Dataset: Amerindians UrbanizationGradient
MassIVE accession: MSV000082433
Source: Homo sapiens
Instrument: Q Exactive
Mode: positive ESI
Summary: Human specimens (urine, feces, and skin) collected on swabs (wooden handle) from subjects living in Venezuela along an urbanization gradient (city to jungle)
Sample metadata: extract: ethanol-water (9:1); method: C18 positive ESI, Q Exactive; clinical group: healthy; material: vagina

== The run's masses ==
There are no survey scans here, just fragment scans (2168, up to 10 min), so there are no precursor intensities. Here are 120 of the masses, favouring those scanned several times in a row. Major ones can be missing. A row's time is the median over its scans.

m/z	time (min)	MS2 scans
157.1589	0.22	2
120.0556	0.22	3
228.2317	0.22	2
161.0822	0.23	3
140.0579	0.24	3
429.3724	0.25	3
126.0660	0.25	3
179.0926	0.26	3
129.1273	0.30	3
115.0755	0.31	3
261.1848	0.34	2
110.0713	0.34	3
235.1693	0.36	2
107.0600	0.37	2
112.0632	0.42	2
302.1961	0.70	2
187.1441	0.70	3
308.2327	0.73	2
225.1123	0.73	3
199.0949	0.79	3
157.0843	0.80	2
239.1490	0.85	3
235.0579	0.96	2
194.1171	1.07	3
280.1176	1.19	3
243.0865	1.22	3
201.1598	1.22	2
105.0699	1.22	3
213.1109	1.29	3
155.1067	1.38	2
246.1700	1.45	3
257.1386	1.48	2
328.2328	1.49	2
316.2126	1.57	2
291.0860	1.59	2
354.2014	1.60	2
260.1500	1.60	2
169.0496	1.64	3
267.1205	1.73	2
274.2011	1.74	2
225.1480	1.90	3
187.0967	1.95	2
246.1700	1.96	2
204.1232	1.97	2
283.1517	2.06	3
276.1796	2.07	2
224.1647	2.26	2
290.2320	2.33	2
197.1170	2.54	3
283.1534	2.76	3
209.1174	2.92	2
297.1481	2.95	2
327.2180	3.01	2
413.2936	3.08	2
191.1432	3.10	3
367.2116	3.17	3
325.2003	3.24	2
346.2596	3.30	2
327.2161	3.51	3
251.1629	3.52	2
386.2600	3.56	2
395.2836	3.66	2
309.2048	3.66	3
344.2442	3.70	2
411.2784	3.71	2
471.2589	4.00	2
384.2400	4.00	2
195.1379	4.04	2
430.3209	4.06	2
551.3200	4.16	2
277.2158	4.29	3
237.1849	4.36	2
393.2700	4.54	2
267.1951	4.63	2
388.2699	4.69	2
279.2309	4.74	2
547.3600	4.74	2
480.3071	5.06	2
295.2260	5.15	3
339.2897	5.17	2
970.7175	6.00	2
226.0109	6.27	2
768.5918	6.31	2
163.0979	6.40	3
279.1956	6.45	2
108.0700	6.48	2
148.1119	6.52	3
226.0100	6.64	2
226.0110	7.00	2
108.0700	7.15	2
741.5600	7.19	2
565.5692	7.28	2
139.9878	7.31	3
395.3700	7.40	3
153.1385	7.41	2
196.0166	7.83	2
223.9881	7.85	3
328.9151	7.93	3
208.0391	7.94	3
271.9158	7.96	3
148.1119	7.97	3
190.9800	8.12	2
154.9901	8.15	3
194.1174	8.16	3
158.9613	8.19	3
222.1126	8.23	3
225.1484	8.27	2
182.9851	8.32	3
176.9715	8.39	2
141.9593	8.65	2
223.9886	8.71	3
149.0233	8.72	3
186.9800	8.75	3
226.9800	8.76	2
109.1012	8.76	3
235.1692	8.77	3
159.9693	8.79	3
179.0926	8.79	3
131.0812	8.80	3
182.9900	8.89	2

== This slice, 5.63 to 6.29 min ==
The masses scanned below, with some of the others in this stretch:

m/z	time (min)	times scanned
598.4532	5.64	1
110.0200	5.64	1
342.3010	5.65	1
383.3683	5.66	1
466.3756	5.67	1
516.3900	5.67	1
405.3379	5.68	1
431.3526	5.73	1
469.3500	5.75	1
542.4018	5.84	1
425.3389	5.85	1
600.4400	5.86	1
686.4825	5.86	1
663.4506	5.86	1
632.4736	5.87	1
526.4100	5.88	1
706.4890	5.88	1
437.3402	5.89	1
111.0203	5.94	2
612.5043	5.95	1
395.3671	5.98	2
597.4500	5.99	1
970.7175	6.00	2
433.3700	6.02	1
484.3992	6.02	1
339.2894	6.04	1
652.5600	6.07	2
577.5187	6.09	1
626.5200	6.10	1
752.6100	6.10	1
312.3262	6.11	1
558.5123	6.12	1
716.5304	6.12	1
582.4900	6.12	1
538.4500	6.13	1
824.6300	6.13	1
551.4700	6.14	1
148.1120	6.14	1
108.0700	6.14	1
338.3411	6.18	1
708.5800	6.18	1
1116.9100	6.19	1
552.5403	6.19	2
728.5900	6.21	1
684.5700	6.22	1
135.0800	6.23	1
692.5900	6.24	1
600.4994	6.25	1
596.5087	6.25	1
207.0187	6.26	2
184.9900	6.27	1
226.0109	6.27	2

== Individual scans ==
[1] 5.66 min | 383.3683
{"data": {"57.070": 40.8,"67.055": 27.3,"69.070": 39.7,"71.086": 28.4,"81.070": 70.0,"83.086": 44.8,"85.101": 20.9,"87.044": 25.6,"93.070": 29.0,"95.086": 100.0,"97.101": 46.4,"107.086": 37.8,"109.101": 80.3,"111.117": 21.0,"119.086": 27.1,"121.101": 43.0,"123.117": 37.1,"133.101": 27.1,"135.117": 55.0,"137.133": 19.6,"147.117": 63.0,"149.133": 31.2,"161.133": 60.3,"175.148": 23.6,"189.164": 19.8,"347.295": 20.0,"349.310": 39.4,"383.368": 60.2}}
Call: The ion is C28H47+. Estimated probability 1.00.
Peak formulas, by exact mass:
- 383.368 = C28H47+ (precursor)
- 189.164 = C14H21+
- 175.148 = C13H19+
- 161.133 = C12H17+
- 149.133 = C11H17+
- 147.117 = C11H15+
- 137.133 = C10H17+
- 135.117 = C10H15+
- 123.117 = C9H15+
- 119.086 = C9H11+
- 111.117 = C8H15+
- 109.101 = C8H13+
- 107.086 = C8H11+
- 97.101 = C7H13+
- 95.086 = C7H11+
- 93.070 = C7H9+
- 85.101 = C6H13+
- 83.086 = C6H11+
- 81.070 = C6H9+
- 71.086 = C5H11+
- 69.070 = C5H9+
- 67.055 = C5H7+
- 57.070 = C4H9+
Ranked candidates:
- Campesterol, CC(C)C(C)CCC(C)C1CCC2C3CC=C4CC(O)CCC4(C)C3CCC12C as [M+H-H2O]+: 0.26
- 6alpha-hydroxycampestanol, CC(C)C(C)CCC(C)C1CCC2C3CC(O)C4CC(O)CCC4(C)C3CCC12C as [M+H-2H2O]+: 0.04
- none of these: 0.70

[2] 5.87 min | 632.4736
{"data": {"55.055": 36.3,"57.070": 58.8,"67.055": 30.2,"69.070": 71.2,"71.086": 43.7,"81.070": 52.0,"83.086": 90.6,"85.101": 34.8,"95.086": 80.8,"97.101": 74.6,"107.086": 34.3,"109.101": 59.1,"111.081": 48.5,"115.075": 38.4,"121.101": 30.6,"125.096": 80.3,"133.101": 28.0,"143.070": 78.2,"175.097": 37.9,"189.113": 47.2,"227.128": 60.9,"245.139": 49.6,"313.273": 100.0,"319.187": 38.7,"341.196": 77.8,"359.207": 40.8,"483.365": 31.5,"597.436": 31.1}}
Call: The ion is C34H66NO9+. Estimated probability 0.99.
Peak formulas, by exact mass:
- 597.436 = C34H61O8+ loss of H2O + NH3
- 359.207 = C18H31O7+
- 341.196 = C18H29O6+
- 313.273 = C19H37O3+
- 245.139 = C12H21O5+
- 227.128 = C12H19O4+
- 189.113 = C9H17O4+
- 175.097 = C8H15O4+
- 143.070 = C7H11O3+
- 115.075 = C6H11O2+
- 111.081 = C7H11O+
- 109.101 = C8H13+
- 107.086 = C8H11+
- 97.101 = C7H13+
- 95.086 = C7H11+
- 85.101 = C6H13+
- 83.086 = C6H11+
- 81.070 = C6H9+
- 71.086 = C5H11+
- 69.070 = C5H9+
- 67.055 = C5H7+
- 57.070 = C4H9+
- 55.055 = C4H7+

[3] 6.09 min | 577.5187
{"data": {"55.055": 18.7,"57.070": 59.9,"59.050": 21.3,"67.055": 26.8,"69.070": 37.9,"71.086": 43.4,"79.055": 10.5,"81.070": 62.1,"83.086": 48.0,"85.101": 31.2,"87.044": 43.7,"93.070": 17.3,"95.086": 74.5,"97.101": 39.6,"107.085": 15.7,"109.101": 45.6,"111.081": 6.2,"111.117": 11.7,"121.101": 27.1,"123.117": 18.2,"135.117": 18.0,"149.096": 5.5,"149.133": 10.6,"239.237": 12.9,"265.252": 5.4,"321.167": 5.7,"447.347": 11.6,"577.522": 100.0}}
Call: The ion is C37H69O4+. Estimated probability 1.00. Class: Glycerolipids.
Peak formulas, by exact mass:
- 577.522 = C37H69O4+ (precursor)
- 265.252 = C18H33O+
- 239.237 = C16H31O+
- 149.133 = C11H17+
- 149.096 = C10H13O+
- 135.117 = C10H15+
- 123.117 = C9H15+
- 111.117 = C8H15+
- 111.081 = C7H11O+
- 109.101 = C8H13+
- 107.085 = C8H11+
- 97.101 = C7H13+
- 95.086 = C7H11+
- 93.070 = C7H9+
- 87.044 = C4H7O2+
- 85.101 = C6H13+
- 83.086 = C6H11+
- 81.070 = C6H9+
- 79.055 = C6H7+
- 71.086 = C5H11+
- 69.070 = C5H9+
- 67.055 = C5H7+
- 59.050 = C3H7O+
- 57.070 = C4H9+
- 55.055 = C4H7+

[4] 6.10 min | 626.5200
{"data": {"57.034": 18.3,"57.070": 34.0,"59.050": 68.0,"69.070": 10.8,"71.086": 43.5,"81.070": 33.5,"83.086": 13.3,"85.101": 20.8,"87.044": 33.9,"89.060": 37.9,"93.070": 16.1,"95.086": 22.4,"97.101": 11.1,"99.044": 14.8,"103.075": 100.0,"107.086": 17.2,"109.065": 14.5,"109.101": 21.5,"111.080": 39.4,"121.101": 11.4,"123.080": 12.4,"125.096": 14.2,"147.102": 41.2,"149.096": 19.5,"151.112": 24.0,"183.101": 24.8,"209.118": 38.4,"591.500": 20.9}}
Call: Ion C33H72NO9+, likely [M+NH4]+ of C33H68O9; structure open. This scan alone may not settle the call. Estimated probability 0.83.
Peak formulas, by exact mass:
- 209.118 = C12H17O3+
- 183.101 = C10H15O3+
- 151.112 = C10H15O+
- 149.096 = C10H13O+
- 147.102 = C7H15O3+
- 111.080 = C7H11O+
- 109.101 = C8H13+
- 109.065 = C7H9O+
- 107.086 = C8H11+
- 103.075 = C5H11O2+
- 99.044 = C5H7O2+
- 97.101 = C7H13+
- 95.086 = C7H11+
- 93.070 = C7H9+
- 87.044 = C4H7O2+
- 85.101 = C6H13+
- 83.086 = C6H11+
- 81.070 = C6H9+
- 71.086 = C5H11+
- 69.070 = C5H9+
- 59.050 = C3H7O+
- 57.070 = C4H9+
- 57.034 = C3H5O+
Ranked candidates for C33H68O9 [M+NH4]+:
- CCCCCCCCCCCCCCCCCOCCOCCOCCOCCOCCOCCOCCOCCO: 0.15
- CCCCCCCCCCCCCCCOCC(C)OCC(C)OCCOCCOCCOCCOCCOCCO: 0.08
- CCCCCCCCCCCCOCC(C)OCC(C)OCC(C)OCC(C)OCC(C)OCCOCCOCCO: 0.05
- none of these: 0.72

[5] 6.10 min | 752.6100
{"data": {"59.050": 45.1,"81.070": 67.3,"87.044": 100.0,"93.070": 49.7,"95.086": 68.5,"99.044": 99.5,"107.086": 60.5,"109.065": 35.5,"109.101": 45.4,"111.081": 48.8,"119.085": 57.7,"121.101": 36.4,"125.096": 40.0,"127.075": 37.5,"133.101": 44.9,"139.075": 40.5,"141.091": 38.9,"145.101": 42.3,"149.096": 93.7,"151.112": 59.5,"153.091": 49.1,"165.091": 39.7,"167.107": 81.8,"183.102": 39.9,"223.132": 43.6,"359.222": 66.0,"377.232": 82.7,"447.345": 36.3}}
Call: Small ions: 145.101 C11H13+, 141.091 C8H13O2+, 119.085 C9H11+, 109.101 C8H13+, 107.086 C8H11+, 95.086 C7H11+, 93.070 C7H9+, 87.044 C4H7O2+, 81.070 C6H9+, 59.050 C3H7O+. No formula scored well. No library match.

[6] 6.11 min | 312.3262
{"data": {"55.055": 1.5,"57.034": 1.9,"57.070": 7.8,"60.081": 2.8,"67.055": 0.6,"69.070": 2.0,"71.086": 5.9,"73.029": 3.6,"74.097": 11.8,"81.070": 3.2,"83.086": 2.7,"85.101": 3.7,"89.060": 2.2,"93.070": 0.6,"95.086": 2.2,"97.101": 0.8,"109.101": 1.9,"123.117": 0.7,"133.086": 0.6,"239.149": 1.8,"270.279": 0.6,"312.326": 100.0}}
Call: Ion C20H42NO+, likely [M+H]+ of C20H41NO; structure open. Estimated probability 0.74.
Peak formulas, by exact mass:
- 312.326 = C20H42NO+ (precursor)
- 270.279 = C17H36NO+ loss of C3H6
- 123.117 = C9H15+
- 109.101 = C8H13+
- 97.101 = C7H13+
- 95.086 = C7H11+
- 93.070 = C7H9+
- 85.101 = C6H13+
- 83.086 = C6H11+
- 81.070 = C6H9+
- 74.097 = C4H12N+
- 71.086 = C5H11+
- 69.070 = C5H9+
- 67.055 = C5H7+
- 60.081 = C3H10N+
- 57.070 = C4H9+
- 57.034 = C3H5O+
- 55.055 = C4H7+

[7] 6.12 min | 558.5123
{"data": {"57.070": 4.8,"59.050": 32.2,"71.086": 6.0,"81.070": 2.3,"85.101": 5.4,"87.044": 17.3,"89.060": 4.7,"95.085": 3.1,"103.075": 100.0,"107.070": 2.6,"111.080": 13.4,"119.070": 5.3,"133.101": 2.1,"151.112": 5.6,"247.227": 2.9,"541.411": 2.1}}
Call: Small ions: 119.070 C5H11O3+, 87.044 C4H7O2+, 85.101 C6H13+, 71.086 C5H11+, 59.050 C3H7O+. Tentative formulas, best first: C33H68NO5+, score 0.50. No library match.

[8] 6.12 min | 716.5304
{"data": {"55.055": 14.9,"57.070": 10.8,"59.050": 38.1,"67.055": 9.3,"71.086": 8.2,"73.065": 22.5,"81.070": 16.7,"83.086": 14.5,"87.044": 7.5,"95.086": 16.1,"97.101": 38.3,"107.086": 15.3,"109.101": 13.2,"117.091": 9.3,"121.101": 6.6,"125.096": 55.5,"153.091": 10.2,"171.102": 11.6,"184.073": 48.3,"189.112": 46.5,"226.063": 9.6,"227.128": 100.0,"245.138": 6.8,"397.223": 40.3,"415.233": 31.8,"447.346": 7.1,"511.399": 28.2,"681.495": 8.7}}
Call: Small ions: 171.102 C9H15O3+, 109.101 C8H13+, 107.086 C8H11+, 97.101 C7H13+, 95.086 C7H11+, 87.044 C4H7O2+, 83.086 C6H11+, 81.070 C6H9+, 73.065 C4H9O+, 71.086 C5H11+, 67.055 C5H7+, 59.050 C3H7O+, 57.070 C4H9+, 55.055 C4H7+. No formula scored well. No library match.

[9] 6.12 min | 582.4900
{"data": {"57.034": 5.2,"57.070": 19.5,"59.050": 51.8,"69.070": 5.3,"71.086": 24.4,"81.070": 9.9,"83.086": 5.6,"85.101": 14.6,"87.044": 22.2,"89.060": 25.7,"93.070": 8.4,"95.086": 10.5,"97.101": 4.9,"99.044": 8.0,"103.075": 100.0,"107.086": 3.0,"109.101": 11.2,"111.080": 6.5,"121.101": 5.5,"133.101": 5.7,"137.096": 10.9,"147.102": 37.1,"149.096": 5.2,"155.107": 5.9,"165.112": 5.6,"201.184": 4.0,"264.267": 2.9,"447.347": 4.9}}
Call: Ion C31H68NO8+, likely [M+NH4]+ of C31H64O8; structure open. This scan alone may not settle the call. Estimated probability 0.72.
Peak formulas, by exact mass:
- 201.184 = C12H25O2+
- 165.112 = C7H17O4+
- 155.107 = C9H15O2+
- 149.096 = C10H13O+
- 147.102 = C7H15O3+
- 137.096 = C9H13O+
- 111.080 = C7H11O+
- 109.101 = C8H13+
- 103.075 = C5H11O2+
- 99.044 = C5H7O2+
- 97.101 = C7H13+
- 95.086 = C7H11+
- 93.070 = C7H9+
- 87.044 = C4H7O2+
- 85.101 = C6H13+
- 83.086 = C6H11+
- 81.070 = C6H9+
- 71.086 = C5H11+
- 69.070 = C5H9+
- 59.050 = C3H7O+
- 57.070 = C4H9+
- 57.034 = C3H5O+
Ranked candidates for C31H64O8 [M+NH4]+:
- CCCCCCCCCCOCC(C)OCC(C)OCC(C)OCC(C)OCC(C)OCC(C)OCC(C)O (in silico): 0.08
- CCCCCCCCCCCCOCC(C)OCC(C)OCC(C)OCC(C)OCC(C)OCCOCCO: 0.04
- CCCCCCCCCCCCCOCC(C)OCC(C)OCC(C)OCC(C)OCCOCCOCCO: 0.03
- none of these: 0.85

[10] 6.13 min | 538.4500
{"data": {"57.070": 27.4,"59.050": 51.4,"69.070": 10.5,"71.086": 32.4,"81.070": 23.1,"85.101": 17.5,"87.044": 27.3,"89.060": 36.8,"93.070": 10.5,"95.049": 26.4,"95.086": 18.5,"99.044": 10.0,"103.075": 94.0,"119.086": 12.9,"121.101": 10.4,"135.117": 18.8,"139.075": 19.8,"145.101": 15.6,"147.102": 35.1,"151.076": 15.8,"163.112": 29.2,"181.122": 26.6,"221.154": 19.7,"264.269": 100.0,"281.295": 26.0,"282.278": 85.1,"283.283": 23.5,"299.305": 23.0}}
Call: Ion formula probably C32H60NO5+. This scan alone may not settle the call. Estimated probability 0.55.
Peak formulas, by exact mass:
- 282.278 = C18H36NO+
- 264.269 = C18H34N+
- 221.154 = C14H21O2+
- 181.122 = C11H17O2+
- 163.112 = C11H15O+
- 151.076 = C9H11O2+
- 147.102 = C7H15O3+
- 145.101 = C11H13+
- 139.075 = C8H11O2+
- 135.117 = C10H15+
- 119.086 = C9H11+
- 103.075 = C5H11O2+
- 99.044 = C5H7O2+
- 95.086 = C7H11+
- 95.049 = C6H7O+
- 93.070 = C7H9+
- 87.044 = C4H7O2+
- 85.101 = C6H13+
- 81.070 = C6H9+
- 71.086 = C5H11+
- 69.070 = C5H9+
- 59.050 = C3H7O+
- 57.070 = C4H9+

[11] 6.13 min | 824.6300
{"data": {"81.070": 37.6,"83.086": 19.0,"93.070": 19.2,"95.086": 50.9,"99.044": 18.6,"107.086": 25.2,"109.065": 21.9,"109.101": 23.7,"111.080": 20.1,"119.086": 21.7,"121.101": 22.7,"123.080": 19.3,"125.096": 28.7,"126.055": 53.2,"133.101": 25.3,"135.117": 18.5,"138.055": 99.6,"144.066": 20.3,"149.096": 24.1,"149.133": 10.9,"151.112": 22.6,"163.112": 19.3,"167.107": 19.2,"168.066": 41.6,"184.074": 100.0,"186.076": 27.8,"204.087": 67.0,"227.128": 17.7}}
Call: Small ions: 168.066 C8H10NO3+, 163.112 C11H15O+, 149.133 C11H17+, 149.096 C10H13O+, 144.066 C6H10NO3+, 135.117 C10H15+, 119.086 C9H11+, 109.101 C8H13+, 107.086 C8H11+, 95.086 C7H11+, 93.070 C7H9+, 83.086 C6H11+, 81.070 C6H9+. No formula scored well. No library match.

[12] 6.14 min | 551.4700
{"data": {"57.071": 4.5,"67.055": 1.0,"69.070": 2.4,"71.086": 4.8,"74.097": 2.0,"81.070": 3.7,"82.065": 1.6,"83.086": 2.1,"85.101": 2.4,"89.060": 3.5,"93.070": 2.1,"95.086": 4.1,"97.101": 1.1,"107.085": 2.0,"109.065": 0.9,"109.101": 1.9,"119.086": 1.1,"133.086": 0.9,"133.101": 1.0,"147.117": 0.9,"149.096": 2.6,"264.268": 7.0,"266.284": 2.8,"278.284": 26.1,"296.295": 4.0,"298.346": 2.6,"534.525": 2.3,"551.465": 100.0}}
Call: Small ions: 109.101 C8H13+, 107.085 C8H11+, 95.086 C7H11+, 93.070 C7H9+, 89.060 C4H9O2+, 85.101 C6H13+, 83.086 C6H11+, 82.065 C5H8N+, 81.070 C6H9+, 74.097 C4H12N+, 71.086 C5H11+, 69.070 C5H9+, 57.071 C4H9+. Tentative formulas, best first: C33H64N2O2P+, score 0.18. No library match.

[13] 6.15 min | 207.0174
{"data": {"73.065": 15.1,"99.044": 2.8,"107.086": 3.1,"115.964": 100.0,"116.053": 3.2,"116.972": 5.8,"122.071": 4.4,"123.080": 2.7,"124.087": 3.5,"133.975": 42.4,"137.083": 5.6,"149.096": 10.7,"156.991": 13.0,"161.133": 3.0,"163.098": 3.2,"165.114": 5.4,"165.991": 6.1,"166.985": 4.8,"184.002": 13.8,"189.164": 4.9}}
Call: Reads as inorganic or metal-containing ion. This scan alone may not settle the call. Estimated probability 0.78.

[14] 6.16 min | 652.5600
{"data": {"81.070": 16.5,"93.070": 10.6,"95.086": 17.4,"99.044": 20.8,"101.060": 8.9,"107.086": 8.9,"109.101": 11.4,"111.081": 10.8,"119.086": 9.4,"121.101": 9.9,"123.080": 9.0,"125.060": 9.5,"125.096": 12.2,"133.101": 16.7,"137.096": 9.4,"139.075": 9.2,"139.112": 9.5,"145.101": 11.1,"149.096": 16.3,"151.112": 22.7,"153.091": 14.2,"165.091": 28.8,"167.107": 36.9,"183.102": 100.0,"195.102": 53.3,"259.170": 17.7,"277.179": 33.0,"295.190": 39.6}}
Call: Small ions: 149.096 C10H13O+, 145.101 C11H13+, 137.096 C9H13O+, 119.086 C9H11+, 109.101 C8H13+, 107.086 C8H11+, 101.060 C5H9O2+, 95.086 C7H11+, 93.070 C7H9+, 81.070 C6H9+. Tentative formulas, best first: C38H74N3O5+, score 0.10. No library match.

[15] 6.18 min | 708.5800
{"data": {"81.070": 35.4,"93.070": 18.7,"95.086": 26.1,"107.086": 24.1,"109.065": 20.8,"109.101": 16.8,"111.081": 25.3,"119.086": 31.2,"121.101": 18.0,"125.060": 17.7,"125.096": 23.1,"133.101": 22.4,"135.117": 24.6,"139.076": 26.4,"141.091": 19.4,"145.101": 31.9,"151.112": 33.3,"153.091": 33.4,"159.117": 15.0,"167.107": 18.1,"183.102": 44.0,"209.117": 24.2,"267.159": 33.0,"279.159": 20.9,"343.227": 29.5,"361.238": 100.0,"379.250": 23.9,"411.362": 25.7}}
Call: Small ions: 159.117 C12H15+, 151.112 C10H15O+, 145.101 C11H13+, 135.117 C10H15+, 125.060 C7H9O2+, 119.086 C9H11+, 109.101 C8H13+, 107.086 C8H11+, 95.086 C7H11+, 93.070 C7H9+, 81.070 C6H9+. Tentative formulas, best first: C42H78NO7+, score 0.34. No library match.

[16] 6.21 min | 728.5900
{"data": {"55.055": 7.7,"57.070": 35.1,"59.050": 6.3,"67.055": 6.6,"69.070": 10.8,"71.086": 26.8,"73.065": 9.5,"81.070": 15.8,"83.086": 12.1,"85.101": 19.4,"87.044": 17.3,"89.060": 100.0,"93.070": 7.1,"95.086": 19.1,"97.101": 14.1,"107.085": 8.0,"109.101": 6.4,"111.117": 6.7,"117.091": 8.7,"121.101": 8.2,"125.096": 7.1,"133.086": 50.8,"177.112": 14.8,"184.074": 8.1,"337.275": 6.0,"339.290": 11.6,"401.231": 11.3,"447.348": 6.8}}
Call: Ion C38H82NO11+, likely [M+NH4]+ of C38H78O11; structure open. This scan alone may not settle the call. Estimated probability 0.71.
Peak formulas, by exact mass:
- 339.290 = C21H39O3+
- 337.275 = C21H37O3+
- 117.091 = C6H13O2+
- 111.117 = C8H15+
- 109.101 = C8H13+
- 107.085 = C8H11+
- 97.101 = C7H13+
- 95.086 = C7H11+
- 93.070 = C7H9+
- 87.044 = C4H7O2+
- 85.101 = C6H13+
- 83.086 = C6H11+
- 81.070 = C6H9+
- 73.065 = C4H9O+
- 71.086 = C5H11+
- 69.070 = C5H9+
- 67.055 = C5H7+
- 59.050 = C3H7O+
- 57.070 = C4H9+
- 55.055 = C4H7+
Ranked candidates for C38H78O11 [M+NH4]+:
- CCCCCCCCCCCCCOCC(C)OCC(C)OCC(C)OCC(C)OCC(C)OCCOCCOCCOCCOCCO: 0.17
- CCCCCCCCCCCCOCC(C)OCC(C)OCC(C)OCC(C)OCC(C)OCC(C)OCCOCCOCCOCCO: 0.06
- CCCCCCCCCCCCCCOCC(C)OCC(C)OCC(C)OCC(C)OCCOCCOCCOCCOCCOCCO: 0.03
- none of these: 0.74

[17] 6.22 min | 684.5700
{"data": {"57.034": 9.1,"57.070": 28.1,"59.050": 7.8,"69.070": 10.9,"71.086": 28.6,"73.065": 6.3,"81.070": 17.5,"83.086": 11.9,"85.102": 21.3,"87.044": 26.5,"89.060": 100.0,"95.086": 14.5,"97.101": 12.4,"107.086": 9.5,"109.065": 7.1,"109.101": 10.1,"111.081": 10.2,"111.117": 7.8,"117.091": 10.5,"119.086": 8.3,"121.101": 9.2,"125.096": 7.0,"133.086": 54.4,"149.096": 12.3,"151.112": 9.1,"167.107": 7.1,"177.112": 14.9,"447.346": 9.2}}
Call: Small ions: 151.112 C10H15O+, 119.086 C9H11+, 111.117 C8H15+, 111.081 C7H11O+, 109.101 C8H13+, 107.086 C8H11+, 97.101 C7H13+, 95.086 C7H11+, 89.060 C4H9O2+, 87.044 C4H7O2+, 85.102 C6H13+, 83.086 C6H11+, 81.070 C6H9+, 73.065 C4H9O+, 71.086 C5H11+, 69.070 C5H9+, 59.050 C3H7O+, 57.070 C4H9+, 57.034 C3H5O+. Possible markers: 89.060 (polyethylene glycol unit). No formula scored well. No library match.

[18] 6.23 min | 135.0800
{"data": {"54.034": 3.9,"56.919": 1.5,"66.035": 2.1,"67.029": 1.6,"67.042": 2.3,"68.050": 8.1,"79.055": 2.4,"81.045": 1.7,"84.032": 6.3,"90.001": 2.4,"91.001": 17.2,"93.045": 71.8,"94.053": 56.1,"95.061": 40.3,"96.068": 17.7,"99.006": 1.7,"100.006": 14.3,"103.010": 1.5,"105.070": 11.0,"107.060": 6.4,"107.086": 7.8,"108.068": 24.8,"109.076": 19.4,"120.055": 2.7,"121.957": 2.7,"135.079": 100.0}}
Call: Mass differences fit HCN to 108.068, CO to 107.086, CH2O to 105.070. Small ions: 107.086 C8H11+, 107.060 C6H7N2+, 105.070 C8H9+, 95.061 C5H7N2+, 93.045 C5H5N2+, 68.050 C4H6N+. No formula scored well. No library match.

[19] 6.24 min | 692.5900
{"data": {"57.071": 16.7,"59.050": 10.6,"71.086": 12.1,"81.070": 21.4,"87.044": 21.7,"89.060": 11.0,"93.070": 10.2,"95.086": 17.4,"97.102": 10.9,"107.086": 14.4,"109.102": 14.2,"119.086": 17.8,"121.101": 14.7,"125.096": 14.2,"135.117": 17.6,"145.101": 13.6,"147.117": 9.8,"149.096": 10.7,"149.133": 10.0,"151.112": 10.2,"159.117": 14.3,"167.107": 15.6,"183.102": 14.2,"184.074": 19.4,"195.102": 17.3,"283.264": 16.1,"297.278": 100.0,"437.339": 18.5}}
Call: Small ions: 159.117 C12H15+, 149.133 C11H17+, 149.096 C10H13O+, 147.117 C11H15+, 145.101 C11H13+, 135.117 C10H15+, 119.086 C9H11+, 109.102 C8H13+, 107.086 C8H11+, 97.102 C7H13+, 95.086 C7H11+, 93.070 C7H9+, 89.060 C4H9O2+, 87.044 C4H7O2+, 81.070 C6H9+, 71.086 C5H11+, 59.050 C3H7O+, 57.071 C4H9+. No formula scored well. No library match.

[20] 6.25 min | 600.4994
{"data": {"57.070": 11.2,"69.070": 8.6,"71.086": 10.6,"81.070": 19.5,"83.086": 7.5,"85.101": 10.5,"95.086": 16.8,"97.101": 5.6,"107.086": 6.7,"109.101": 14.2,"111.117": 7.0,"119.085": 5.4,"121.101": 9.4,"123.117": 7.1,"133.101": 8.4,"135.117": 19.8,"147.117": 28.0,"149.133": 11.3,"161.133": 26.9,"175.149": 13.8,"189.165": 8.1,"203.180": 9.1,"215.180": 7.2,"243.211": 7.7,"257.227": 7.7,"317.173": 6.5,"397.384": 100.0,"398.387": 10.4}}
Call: Tentative formulas, best first: C38H66NO4+, score 0.85. Top candidate: [M+NH4]+ of C38H62O4. If C38H66NO4+: fragment formulas: 397.384 C29H49+, 257.227 C19H29+, 243.211 C18H27+, 215.180 C16H23+, 203.180 C15H23+, 189.165 C14H21+, 175.149 C13H19+, 161.133 C12H17+, 149.133 C11H17+, 147.117 C11H15+, 135.117 C10H15+, 123.117 C9H15+, 119.085 C9H11+, 111.117 C8H15+, 109.101 C8H13+, 107.086 C8H11+, 97.101 C7H13+, 95.086 C7H11+, 85.101 C6H13+, 83.086 C6H11+, 81.070 C6H9+, 71.086 C5H11+, 69.070 C5H9+, 57.070 C4H9+. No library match.

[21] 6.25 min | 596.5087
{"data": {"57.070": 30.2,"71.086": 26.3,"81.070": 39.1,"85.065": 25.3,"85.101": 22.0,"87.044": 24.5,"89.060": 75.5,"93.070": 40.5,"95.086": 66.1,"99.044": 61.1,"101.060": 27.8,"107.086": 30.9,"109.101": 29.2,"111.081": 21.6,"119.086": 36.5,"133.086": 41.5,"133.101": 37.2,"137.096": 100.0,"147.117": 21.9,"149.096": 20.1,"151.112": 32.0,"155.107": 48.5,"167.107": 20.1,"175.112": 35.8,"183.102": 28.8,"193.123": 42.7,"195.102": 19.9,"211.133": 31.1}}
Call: Ion formula probably C32H70NO8+. Estimated probability 0.58.
Peak formulas, by exact mass:
- 211.133 = C12H19O3+
- 195.102 = C11H15O3+
- 193.123 = C12H17O2+
- 183.102 = C10H15O3+
- 175.112 = C12H15O+
- 167.107 = C10H15O2+
- 155.107 = C9H15O2+
- 151.112 = C10H15O+
- 149.096 = C10H13O+
- 147.117 = C11H15+
- 137.096 = C9H13O+
- 119.086 = C9H11+
- 111.081 = C7H11O+
- 109.101 = C8H13+
- 107.086 = C8H11+
- 101.060 = C5H9O2+
- 99.044 = C5H7O2+
- 95.086 = C7H11+
- 93.070 = C7H9+
- 87.044 = C4H7O2+
- 85.101 = C6H13+
- 85.065 = C5H9O+
- 81.070 = C6H9+
- 71.086 = C5H11+
- 57.070 = C4H9+

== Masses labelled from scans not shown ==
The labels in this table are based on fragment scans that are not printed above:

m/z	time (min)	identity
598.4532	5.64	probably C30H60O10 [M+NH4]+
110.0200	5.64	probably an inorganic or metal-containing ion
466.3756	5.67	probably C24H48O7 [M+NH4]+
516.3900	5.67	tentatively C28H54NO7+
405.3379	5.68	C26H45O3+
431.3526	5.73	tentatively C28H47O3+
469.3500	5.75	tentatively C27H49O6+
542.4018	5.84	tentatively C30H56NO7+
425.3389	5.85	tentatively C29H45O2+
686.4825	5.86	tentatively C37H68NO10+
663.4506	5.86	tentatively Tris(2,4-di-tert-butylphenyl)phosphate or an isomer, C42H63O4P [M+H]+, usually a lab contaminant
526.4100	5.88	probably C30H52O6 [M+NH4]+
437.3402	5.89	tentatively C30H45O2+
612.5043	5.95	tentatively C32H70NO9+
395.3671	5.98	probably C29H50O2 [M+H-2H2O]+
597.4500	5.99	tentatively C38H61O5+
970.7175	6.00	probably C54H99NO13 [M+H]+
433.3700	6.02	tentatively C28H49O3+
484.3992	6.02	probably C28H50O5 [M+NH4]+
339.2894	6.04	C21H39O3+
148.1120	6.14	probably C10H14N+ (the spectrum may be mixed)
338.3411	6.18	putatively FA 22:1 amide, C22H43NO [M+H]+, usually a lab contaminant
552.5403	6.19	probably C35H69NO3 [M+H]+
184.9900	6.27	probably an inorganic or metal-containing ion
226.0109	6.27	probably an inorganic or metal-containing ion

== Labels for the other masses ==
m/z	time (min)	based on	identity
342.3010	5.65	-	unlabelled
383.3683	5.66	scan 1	C28H47+
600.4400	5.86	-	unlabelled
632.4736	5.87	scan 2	C34H66NO9+
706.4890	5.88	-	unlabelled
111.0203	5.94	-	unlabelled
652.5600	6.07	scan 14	unlabelled
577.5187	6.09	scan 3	C37H69O4+
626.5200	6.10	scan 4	probably C33H68O9 [M+NH4]+
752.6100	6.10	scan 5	unlabelled
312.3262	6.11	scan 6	probably C20H41NO [M+H]+
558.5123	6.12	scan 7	unlabelled
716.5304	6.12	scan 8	unlabelled
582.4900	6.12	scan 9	probably C31H64O8 [M+NH4]+
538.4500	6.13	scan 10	tentatively C32H60NO5+
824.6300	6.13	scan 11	unlabelled
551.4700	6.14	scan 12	unlabelled
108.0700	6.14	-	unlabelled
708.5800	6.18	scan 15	unlabelled
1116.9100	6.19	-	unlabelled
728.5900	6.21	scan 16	probably C38H78O11 [M+NH4]+
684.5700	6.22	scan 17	unlabelled
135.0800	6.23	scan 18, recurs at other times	unlabelled (perhaps background, or a peak's tail)
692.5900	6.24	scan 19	unlabelled
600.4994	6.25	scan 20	unlabelled
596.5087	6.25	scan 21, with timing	tentatively C32H70NO8+, though it may just be [M+2Na-H]+ of the molecule that gives 552.5403 (C35H69NO3)
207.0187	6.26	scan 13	probably an inorganic or metal-containing ion